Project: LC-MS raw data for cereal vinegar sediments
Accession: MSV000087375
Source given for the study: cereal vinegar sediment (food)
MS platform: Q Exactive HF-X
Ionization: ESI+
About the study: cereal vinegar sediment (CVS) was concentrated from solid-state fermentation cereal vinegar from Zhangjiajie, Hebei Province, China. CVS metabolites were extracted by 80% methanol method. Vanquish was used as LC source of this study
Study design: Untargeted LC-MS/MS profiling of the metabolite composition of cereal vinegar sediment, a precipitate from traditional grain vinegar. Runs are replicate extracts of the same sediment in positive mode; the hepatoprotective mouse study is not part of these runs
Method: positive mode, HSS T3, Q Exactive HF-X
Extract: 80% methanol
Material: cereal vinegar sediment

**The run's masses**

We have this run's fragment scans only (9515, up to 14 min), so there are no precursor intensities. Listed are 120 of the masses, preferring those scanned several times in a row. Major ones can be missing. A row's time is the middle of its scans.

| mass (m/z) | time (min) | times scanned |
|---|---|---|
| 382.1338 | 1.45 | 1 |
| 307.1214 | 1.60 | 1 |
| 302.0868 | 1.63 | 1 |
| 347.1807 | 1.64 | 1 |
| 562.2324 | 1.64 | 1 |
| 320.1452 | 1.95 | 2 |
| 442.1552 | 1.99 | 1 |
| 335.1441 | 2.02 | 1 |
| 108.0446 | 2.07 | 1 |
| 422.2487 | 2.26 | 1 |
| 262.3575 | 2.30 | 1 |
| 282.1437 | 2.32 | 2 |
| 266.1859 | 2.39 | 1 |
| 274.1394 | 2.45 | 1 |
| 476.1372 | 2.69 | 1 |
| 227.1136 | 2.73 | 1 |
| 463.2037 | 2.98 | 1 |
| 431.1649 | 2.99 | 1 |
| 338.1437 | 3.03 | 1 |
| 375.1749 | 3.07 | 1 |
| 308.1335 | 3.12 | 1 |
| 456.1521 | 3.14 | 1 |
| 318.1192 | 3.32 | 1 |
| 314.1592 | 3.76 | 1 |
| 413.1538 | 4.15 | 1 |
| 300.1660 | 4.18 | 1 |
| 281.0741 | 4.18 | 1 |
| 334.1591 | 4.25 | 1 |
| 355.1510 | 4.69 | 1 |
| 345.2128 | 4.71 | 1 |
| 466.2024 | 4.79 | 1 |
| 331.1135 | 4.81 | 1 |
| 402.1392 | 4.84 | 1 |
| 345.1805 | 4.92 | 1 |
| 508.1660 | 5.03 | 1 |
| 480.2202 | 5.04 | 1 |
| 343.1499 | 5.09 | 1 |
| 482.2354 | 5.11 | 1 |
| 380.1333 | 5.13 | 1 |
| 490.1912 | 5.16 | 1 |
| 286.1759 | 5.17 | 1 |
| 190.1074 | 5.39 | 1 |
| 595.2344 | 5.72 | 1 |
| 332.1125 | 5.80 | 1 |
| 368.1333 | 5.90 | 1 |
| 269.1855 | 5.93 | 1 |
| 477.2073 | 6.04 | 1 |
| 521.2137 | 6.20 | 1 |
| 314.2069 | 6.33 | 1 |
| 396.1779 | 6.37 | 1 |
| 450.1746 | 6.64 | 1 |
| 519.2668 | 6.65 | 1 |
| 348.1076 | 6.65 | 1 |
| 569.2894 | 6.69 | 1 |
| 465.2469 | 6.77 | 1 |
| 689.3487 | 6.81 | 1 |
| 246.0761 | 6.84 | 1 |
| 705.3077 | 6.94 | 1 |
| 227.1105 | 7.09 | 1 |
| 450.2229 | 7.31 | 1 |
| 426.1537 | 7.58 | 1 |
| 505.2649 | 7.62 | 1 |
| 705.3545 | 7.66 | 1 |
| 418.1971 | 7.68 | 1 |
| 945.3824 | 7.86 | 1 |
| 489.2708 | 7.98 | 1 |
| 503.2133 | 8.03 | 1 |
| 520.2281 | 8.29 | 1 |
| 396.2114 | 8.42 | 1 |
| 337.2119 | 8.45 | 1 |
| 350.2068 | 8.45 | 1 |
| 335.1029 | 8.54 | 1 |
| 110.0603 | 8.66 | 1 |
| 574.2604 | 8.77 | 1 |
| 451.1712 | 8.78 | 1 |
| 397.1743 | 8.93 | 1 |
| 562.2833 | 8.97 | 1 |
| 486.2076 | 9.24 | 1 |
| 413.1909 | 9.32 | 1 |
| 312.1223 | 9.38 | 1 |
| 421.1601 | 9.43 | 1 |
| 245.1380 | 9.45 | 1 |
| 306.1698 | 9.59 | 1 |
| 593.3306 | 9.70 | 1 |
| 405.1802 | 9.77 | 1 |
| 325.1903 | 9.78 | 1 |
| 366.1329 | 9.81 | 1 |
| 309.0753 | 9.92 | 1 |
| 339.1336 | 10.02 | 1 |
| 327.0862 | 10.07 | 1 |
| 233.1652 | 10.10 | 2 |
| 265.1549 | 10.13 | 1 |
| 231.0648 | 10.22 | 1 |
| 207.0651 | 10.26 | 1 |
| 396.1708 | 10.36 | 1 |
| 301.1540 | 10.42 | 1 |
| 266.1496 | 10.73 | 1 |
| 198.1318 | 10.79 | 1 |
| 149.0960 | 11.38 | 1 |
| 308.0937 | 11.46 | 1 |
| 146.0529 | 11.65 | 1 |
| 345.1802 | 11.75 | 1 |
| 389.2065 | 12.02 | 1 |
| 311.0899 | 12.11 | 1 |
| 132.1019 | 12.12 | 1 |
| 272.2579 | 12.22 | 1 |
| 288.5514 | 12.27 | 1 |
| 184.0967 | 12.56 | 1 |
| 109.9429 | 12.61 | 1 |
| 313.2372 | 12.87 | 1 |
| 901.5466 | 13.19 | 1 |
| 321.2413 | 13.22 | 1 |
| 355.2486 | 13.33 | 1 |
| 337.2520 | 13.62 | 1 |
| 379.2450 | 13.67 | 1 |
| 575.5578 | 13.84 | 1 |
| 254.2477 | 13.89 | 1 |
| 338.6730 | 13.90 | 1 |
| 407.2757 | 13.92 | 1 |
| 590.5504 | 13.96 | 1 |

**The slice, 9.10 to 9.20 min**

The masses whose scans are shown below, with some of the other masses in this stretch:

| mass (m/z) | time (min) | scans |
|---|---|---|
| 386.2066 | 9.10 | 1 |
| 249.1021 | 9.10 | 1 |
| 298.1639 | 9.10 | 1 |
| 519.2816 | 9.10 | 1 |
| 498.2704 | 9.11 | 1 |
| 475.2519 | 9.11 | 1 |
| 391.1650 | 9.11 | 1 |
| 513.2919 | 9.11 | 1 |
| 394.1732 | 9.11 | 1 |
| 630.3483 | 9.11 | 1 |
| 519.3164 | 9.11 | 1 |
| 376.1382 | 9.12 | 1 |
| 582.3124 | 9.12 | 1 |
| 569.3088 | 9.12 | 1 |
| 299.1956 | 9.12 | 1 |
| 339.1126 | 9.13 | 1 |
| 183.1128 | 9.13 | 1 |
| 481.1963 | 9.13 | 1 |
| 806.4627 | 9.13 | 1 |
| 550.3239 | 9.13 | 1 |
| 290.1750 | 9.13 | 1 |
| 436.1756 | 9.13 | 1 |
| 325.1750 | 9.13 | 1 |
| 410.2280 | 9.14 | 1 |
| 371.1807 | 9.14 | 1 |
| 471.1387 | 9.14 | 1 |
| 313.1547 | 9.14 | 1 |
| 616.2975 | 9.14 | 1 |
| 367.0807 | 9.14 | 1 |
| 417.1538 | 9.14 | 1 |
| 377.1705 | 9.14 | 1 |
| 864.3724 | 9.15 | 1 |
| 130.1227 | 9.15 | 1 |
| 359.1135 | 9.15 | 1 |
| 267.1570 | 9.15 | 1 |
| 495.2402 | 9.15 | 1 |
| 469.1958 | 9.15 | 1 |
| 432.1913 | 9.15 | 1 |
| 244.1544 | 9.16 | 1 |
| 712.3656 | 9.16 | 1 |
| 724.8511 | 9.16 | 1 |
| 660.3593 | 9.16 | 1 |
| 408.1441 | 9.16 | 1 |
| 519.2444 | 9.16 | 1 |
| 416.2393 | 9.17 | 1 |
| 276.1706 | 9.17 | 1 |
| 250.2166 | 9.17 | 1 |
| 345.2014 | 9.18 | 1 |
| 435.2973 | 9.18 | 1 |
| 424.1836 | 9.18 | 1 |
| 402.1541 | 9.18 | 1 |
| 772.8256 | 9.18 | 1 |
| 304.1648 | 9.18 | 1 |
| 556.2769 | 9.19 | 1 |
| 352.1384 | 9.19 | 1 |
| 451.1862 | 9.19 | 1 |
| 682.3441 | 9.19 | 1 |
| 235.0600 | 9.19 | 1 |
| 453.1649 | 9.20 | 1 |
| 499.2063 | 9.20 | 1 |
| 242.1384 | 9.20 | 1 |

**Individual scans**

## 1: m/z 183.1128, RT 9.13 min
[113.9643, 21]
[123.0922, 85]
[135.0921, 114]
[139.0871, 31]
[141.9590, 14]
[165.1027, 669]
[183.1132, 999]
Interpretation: Composition C9H15N2O2+; not identified further.
Peak formulas, by exact mass:
- 183.1132 = C9H15N2O2+ precursor
- 165.1027 = C9H13N2O+ (loss of H2O)
- 139.0871 = C7H11N2O+ (loss of C2H4O)
- 135.0921 = C8H11N2+ (loss of CH4O2)
- 123.0922 = C7H11N2+ (loss of C2H4O2)

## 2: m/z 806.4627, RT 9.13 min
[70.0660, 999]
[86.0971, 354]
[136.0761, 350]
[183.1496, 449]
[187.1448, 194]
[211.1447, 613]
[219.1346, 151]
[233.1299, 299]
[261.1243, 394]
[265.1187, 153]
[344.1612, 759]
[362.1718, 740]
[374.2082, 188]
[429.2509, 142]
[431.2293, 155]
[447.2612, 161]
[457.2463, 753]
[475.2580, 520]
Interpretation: By mass alone: 136.0761 C8H10NO+, 86.0971 C5H12N+, 70.0660 C4H8N+.

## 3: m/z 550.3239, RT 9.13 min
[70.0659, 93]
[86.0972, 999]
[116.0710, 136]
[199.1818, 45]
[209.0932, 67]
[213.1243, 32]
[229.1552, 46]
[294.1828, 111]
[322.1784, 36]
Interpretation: Ion formula probably C27H44N5O7+. Another ion of the same compound would help confirm this.
Peak formulas, by exact mass:
- 294.1828 = C15H24N3O3+
- 229.1552 = C11H21N2O3+
- 209.0932 = C10H13N2O3+
- 199.1818 = C11H23N2O+
- 116.0710 = C5H10NO2+
- 86.0972 = C5H12N+
- 70.0659 = C4H8N+

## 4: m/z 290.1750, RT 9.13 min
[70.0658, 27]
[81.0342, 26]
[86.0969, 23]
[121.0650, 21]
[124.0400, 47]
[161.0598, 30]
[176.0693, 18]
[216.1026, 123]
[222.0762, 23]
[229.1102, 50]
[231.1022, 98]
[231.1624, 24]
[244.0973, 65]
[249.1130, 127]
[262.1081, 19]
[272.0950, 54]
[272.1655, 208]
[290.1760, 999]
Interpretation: Ion formula probably C17H24NO3+.
Peak formulas, by exact mass:
- 290.1760 = C17H24NO3+ precursor
- 272.1655 = C17H22NO2+ (loss of H2O)
- 231.1624 = C15H21NO+•
- 231.1022 = C14H15O3+ (loss of C3H9N)
- 229.1102 = C14H15NO2+•
- 216.1026 = C13H14NO2+ (loss of C4H10O)
- 161.0598 = C10H9O2+
- 124.0400 = C6H6NO2+
- 121.0650 = C8H9O+
- 86.0969 = C5H12N+
- 81.0342 = C5H5O+
- 70.0658 = C4H8N+

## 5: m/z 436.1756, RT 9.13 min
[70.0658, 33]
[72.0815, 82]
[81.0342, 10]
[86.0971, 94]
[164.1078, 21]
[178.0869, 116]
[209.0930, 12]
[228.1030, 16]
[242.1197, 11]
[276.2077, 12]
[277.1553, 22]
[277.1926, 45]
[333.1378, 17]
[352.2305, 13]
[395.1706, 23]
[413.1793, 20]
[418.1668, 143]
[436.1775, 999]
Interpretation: Ion formula probably C25H26NO6+.
Peak formulas, by exact mass:
- 436.1775 = C25H26NO6+ precursor
- 418.1668 = C25H24NO5+ (loss of H2O)
- 333.1378 = C21H19NO3+•
- 228.1030 = C14H14NO2+
- 178.0869 = C10H12NO2+
- 164.1078 = C10H14NO+
- 86.0971 = C5H12N+
- 81.0342 = C5H5O+
- 72.0815 = C4H10N+
- 70.0658 = C4H8N+

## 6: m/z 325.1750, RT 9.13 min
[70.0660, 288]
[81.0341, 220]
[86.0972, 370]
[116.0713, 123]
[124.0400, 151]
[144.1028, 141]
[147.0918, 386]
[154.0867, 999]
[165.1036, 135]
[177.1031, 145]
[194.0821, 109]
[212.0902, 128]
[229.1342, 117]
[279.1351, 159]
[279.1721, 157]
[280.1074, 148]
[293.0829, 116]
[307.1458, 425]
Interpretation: Ion formula probably C16H25N2O5+.
Peak formulas, by exact mass:
- 279.1721 = C15H23N2O3+ (loss of CH2O2)
- 279.1351 = C14H19N2O4+ (loss of C2H6O)
- 229.1342 = C14H17N2O+
- 194.0821 = C10H12NO3+
- 177.1031 = C10H13N2O+
- 165.1036 = C9H13N2O+
- 154.0867 = C8H12NO2+
- 147.0918 = C9H11N2+
- 144.1028 = C7H14NO2+
- 124.0400 = C6H6NO2+
- 116.0713 = C5H10NO2+
- 86.0972 = C5H12N+
- 81.0341 = C5H5O+
- 70.0660 = C4H8N+

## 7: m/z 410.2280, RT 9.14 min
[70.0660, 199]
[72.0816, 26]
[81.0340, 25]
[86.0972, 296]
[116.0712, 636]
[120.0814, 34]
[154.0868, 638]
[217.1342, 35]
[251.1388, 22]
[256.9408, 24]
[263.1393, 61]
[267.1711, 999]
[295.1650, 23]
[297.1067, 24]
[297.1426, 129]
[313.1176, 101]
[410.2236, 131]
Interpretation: Ranked ion formulas (unconfirmed): C20H32N3O6+ 0.51. The first would be C20H31N3O6 as [M+H]+. Under C20H32N3O6+: assigned product ions: 267.1711 C14H23N2O3+, 263.1393 C14H19N2O3+, 154.0868 C8H12NO2+, 116.0712 C5H10NO2+, 86.0972 C5H12N+, 70.0660 C4H8N+.

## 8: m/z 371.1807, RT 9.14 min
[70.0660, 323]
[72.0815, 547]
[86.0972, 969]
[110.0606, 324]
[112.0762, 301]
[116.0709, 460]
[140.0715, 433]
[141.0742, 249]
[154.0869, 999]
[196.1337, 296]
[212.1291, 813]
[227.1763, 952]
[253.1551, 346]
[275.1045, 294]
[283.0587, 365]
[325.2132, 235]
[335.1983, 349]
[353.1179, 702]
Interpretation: Ion formula probably C17H27N2O7+. Another ion of the same compound would help confirm this.
Peak formulas, by exact mass:
- 275.1045 = C14H15N2O4+
- 253.1551 = C13H21N2O3+
- 227.1763 = C12H23N2O2+
- 212.1291 = C11H18NO3+
- 196.1337 = C11H18NO2+
- 154.0869 = C8H12NO2+
- 140.0715 = C7H10NO2+
- 116.0709 = C5H10NO2+
- 112.0762 = C6H10NO+
- 110.0606 = C6H8NO+
- 86.0972 = C5H12N+
- 72.0815 = C4H10N+
- 70.0660 = C4H8N+

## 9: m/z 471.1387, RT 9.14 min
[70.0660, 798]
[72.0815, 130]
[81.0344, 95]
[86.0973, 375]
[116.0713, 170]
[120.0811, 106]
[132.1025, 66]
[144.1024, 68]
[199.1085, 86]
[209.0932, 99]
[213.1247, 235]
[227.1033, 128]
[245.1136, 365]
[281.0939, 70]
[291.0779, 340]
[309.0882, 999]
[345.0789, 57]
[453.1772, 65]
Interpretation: Ranked ion formulas (unconfirmed): C23H23N2O9+ 0.17. Neutral losses: C6H10O5 to 309.0882, C6H12O6 to 291.0779. By mass alone: 144.1024 C7H14NO2+, 132.1025 C6H14NO2+, 120.0811 C8H10N+, 116.0713 C5H10NO2+, 86.0973 C5H12N+, 81.0344 C5H5O+, 72.0815 C4H10N+, 70.0660 C4H8N+.

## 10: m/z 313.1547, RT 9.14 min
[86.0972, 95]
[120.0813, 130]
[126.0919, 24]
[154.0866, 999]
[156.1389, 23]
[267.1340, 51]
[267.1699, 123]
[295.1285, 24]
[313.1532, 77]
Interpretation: Ion formula probably C18H21N2O3+. May be an in-source fragment.
Peak formulas, by exact mass:
- 313.1532 = C18H21N2O3+ precursor
- 154.0866 = C8H12NO2+
- 120.0813 = C8H10N+
- 86.0972 = C5H12N+

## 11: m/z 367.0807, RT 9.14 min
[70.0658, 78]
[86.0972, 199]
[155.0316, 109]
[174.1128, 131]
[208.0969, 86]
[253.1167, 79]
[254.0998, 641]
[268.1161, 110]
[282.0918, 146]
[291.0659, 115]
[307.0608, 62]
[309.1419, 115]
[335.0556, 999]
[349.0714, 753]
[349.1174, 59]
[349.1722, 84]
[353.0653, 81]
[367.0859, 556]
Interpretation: Neutral losses: H2O to 349.0714, CH4O to 335.0556. By mass alone: 86.0972 C5H12N+, 70.0658 C4H8N+.

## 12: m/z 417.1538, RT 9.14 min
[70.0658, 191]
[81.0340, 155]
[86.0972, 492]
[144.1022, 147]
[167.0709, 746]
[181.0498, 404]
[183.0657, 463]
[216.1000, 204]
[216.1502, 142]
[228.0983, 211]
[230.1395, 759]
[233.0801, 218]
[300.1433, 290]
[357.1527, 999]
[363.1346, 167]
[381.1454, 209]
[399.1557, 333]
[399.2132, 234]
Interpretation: By mass alone: 144.1022 C7H14NO2+, 86.0972 C5H12N+, 81.0340 C5H5O+, 70.0658 C4H8N+.

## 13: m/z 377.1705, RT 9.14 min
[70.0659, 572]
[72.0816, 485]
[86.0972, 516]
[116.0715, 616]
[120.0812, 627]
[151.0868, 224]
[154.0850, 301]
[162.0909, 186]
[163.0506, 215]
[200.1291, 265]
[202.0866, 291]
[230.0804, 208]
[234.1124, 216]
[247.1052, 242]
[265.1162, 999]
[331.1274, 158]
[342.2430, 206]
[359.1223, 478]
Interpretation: Ion formula probably C19H25N2O6+.
Peak formulas, by exact mass:
- 230.0804 = C10H14O6+•
- 202.0866 = C12H12NO2+
- 200.1291 = C10H18NO3+
- 163.0506 = C8H7N2O2+
- 151.0868 = C8H11N2O+
- 120.0812 = C8H10N+
- 116.0715 = C5H10NO2+
- 86.0972 = C5H12N+
- 72.0816 = C4H10N+
- 70.0659 = C4H8N+

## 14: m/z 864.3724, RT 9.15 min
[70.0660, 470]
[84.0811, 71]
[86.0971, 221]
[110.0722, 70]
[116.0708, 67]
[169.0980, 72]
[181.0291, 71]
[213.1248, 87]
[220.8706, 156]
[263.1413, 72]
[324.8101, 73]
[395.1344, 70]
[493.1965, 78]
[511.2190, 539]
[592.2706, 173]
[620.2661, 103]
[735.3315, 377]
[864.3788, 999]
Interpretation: By mass alone: 169.0980 C8H13N2O2+, 116.0708 C5H10NO2+, 86.0971 C5H12N+, 84.0811 C5H10N+, 70.0660 C4H8N+.

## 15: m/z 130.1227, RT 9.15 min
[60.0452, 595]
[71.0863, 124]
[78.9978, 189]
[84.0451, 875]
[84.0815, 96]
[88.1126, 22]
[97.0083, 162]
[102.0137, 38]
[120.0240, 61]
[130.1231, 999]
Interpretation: Ion C7H16NO+, likely [M+H]+ of C7H15NO; structure open.

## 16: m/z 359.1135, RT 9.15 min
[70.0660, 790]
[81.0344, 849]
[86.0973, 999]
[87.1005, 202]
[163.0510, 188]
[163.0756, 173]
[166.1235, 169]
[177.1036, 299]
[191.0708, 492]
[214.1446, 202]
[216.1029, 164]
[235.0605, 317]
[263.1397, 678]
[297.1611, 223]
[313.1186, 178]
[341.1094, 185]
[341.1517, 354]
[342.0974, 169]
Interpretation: By mass alone: 166.1235 C10H16NO+, 86.0973 C5H12N+, 81.0344 C5H5O+, 70.0660 C4H8N+.

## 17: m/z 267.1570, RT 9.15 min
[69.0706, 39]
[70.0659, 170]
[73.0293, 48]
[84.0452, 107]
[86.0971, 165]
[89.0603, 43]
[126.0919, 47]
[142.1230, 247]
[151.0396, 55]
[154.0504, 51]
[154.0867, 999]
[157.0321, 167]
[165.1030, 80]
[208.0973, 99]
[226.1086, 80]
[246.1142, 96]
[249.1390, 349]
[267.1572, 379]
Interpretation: By mass alone: 142.1230 C8H16NO+, 86.0971 C5H12N+, 70.0659 C4H8N+.

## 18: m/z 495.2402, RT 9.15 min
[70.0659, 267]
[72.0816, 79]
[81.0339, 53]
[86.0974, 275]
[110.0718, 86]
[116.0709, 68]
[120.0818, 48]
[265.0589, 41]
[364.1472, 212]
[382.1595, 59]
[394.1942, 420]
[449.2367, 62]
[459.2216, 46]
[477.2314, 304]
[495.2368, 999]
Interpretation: Ranked ion formulas (unconfirmed): C18H35N6O10+ 0.21. Neutral losses: H2O to 477.2314, 2 H2O to 459.2216, CH2O2 to 449.2367. By mass alone: 120.0818 C8H10N+, 116.0709 C5H10NO2+, 110.0718 C5H8N3+, 86.0974 C5H12N+, 81.0339 C5H5O+, 72.0816 C4H10N+, 70.0659 C4H8N+.

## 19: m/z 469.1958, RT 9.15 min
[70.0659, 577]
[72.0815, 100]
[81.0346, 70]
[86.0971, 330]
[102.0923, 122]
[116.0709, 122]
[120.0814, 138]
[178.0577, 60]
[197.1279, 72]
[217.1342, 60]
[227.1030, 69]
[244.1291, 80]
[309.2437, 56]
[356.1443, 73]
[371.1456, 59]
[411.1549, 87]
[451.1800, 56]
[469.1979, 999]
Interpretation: By mass alone: 120.0814 C8H10N+, 116.0709 C5H10NO2+, 102.0923 C5H12NO+, 86.0971 C5H12N+, 72.0815 C4H10N+, 70.0659 C4H8N+.

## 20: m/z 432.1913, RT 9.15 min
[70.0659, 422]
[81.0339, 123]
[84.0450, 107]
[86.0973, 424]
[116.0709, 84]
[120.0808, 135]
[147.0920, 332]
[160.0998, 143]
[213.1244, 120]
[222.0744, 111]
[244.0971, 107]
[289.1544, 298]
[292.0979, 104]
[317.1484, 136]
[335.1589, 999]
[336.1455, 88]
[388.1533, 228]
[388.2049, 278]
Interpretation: By mass alone: 147.0920 C9H11N2+, 120.0808 C8H10N+, 116.0709 C5H10NO2+, 86.0973 C5H12N+, 84.0450 C4H6NO+, 81.0339 C5H5O+, 70.0659 C4H8N+.

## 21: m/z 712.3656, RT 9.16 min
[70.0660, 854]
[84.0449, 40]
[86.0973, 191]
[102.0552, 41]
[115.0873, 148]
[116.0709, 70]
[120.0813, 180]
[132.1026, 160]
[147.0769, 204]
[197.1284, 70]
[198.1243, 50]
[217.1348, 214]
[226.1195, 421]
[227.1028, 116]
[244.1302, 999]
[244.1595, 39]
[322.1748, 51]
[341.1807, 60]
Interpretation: By mass alone: 147.0769 C5H11N2O3+, 132.1026 C6H14NO2+, 120.0813 C8H10N+, 116.0709 C5H10NO2+, 115.0873 C5H11N2O+, 86.0973 C5H12N+, 70.0660 C4H8N+.

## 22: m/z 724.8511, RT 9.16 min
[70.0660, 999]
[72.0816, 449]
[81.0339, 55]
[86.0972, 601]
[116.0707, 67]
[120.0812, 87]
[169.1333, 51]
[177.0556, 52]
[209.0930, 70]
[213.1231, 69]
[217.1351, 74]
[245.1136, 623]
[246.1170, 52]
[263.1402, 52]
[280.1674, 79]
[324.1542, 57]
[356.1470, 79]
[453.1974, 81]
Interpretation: By mass alone: 120.0812 C8H10N+, 116.0707 C5H10NO2+, 86.0972 C5H12N+, 81.0339 C5H5O+, 72.0816 C4H10N+, 70.0660 C4H8N+.

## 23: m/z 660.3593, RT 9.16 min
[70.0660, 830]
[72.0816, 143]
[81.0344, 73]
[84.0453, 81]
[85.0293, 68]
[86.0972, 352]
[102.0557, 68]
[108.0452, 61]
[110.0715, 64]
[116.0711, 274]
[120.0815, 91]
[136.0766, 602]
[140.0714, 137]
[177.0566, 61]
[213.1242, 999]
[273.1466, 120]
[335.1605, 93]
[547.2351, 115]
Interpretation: By mass alone: 140.0714 C7H10NO2+, 136.0766 C8H10NO+, 120.0815 C8H10N+, 116.0711 C5H10NO2+, 110.0715 C5H8N3+, 108.0452 C6H6NO+, 102.0557 C4H8NO2+, 86.0972 C5H12N+, 85.0293 C4H5O2+, 84.0453 C4H6NO+, 81.0344 C5H5O+, 72.0816 C4H10N+, 70.0660 C4H8N+.

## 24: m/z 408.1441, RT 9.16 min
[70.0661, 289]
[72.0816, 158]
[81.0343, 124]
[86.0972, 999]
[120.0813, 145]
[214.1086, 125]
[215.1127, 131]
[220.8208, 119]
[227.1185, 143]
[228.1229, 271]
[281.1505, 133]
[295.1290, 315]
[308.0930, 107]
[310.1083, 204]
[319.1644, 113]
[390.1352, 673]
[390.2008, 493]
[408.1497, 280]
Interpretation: Neutral losses: H2O to 390.1352. By mass alone: 120.0813 C8H10N+, 86.0972 C5H12N+, 81.0343 C5H5O+, 72.0816 C4H10N+.

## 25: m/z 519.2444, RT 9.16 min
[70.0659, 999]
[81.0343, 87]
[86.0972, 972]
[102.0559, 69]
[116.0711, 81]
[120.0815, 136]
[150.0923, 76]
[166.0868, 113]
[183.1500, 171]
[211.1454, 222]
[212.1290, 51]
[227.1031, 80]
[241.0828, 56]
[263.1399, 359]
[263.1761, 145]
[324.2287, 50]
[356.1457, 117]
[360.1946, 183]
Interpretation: Ion C25H35N4O8+, likely [M+H]+ of C25H34N4O8; structure open.
Peak formulas, by exact mass:
- 356.1457 = C15H22N3O7+
- 324.2287 = C17H30N3O3+
- 263.1761 = C15H23N2O2+
- 263.1399 = C14H19N2O3+
- 241.0828 = C10H13N2O5+
- 227.1031 = C10H15N2O4+
- 212.1290 = C11H18NO3+
- 211.1454 = C11H19N2O2+
- 183.1500 = C10H19N2O+
- 166.0868 = C9H12NO2+
- 150.0923 = C9H12NO+
- 120.0815 = C8H10N+
- 116.0711 = C5H10NO2+
- 102.0559 = C4H8NO2+
- 86.0972 = C5H12N+
- 81.0343 = C5H5O+
- 70.0659 = C4H8N+

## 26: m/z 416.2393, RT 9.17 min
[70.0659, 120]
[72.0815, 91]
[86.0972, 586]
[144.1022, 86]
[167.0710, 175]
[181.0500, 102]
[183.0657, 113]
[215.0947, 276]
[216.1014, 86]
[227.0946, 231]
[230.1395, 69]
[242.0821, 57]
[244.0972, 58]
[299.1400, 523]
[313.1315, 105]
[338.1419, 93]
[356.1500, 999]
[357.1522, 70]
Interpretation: By mass alone: 144.1022 C7H14NO2+, 86.0972 C5H12N+, 72.0815 C4H10N+, 70.0659 C4H8N+.

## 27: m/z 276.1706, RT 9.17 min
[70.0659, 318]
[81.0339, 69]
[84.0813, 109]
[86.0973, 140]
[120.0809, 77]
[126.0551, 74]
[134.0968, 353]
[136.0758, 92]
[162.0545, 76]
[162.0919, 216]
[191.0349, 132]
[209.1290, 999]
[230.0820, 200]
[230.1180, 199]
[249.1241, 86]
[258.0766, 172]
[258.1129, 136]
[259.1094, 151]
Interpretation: Ranked ion formulas (unconfirmed): C15H22N3O2+ 0.40. By mass alone: 134.0968 C9H12N+, 126.0551 C6H8NO2+, 120.0809 C8H10N+, 86.0973 C5H12N+, 84.0813 C5H10N+, 81.0339 C5H5O+, 70.0659 C4H8N+.

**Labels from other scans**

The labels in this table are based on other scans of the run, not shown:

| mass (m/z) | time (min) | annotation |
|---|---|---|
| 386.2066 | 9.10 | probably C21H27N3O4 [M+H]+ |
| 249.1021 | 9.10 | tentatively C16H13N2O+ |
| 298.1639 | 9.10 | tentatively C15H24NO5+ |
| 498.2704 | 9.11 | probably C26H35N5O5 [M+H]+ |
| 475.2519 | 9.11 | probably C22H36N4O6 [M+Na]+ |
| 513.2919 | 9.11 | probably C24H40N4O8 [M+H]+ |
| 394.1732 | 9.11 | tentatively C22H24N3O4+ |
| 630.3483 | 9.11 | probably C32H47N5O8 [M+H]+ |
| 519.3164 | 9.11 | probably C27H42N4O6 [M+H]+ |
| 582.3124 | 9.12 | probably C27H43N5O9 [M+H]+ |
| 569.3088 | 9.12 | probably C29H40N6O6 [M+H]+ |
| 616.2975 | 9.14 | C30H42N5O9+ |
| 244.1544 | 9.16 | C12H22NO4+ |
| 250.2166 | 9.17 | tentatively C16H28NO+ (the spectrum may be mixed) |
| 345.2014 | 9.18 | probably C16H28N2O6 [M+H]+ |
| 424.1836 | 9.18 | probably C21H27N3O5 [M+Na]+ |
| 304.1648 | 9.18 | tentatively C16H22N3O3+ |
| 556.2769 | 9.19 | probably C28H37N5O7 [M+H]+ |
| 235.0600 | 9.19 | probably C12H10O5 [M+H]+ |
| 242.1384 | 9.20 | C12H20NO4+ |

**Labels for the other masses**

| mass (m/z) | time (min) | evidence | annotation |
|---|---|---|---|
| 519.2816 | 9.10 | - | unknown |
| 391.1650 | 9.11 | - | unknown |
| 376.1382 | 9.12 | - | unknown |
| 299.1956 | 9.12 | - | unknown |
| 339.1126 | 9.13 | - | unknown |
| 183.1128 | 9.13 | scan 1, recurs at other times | C9H15N2O2+ (perhaps background, or a peak's tail) |
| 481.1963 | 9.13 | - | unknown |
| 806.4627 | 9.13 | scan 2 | unknown |
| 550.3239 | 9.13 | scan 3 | tentatively C27H44N5O7+ |
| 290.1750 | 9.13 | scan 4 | tentatively C17H24NO3+ |
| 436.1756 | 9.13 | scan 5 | tentatively C25H26NO6+ |
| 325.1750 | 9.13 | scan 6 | tentatively C16H25N2O5+ |
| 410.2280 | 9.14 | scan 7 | unknown |
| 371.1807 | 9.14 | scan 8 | tentatively C17H27N2O7+ |
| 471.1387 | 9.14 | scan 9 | unknown |
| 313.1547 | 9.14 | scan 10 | tentatively C18H21N2O3+ |
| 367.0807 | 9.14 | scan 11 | unknown |
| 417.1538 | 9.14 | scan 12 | unknown |
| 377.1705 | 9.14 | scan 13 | tentatively C19H25N2O6+ |
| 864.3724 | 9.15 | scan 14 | unknown |
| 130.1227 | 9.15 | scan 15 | probably C7H15NO [M+H]+ |
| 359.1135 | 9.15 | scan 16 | unknown |
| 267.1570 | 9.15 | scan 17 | unknown |
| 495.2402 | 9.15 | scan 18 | unknown |
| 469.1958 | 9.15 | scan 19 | unknown |
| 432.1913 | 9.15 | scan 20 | unknown |
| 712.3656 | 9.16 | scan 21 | unknown |
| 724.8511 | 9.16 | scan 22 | unknown |
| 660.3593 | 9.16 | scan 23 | unknown |
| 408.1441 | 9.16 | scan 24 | unknown |
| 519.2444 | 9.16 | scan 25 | probably C25H34N4O8 [M+H]+ |
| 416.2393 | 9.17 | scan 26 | unknown |
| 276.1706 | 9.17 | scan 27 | unknown |
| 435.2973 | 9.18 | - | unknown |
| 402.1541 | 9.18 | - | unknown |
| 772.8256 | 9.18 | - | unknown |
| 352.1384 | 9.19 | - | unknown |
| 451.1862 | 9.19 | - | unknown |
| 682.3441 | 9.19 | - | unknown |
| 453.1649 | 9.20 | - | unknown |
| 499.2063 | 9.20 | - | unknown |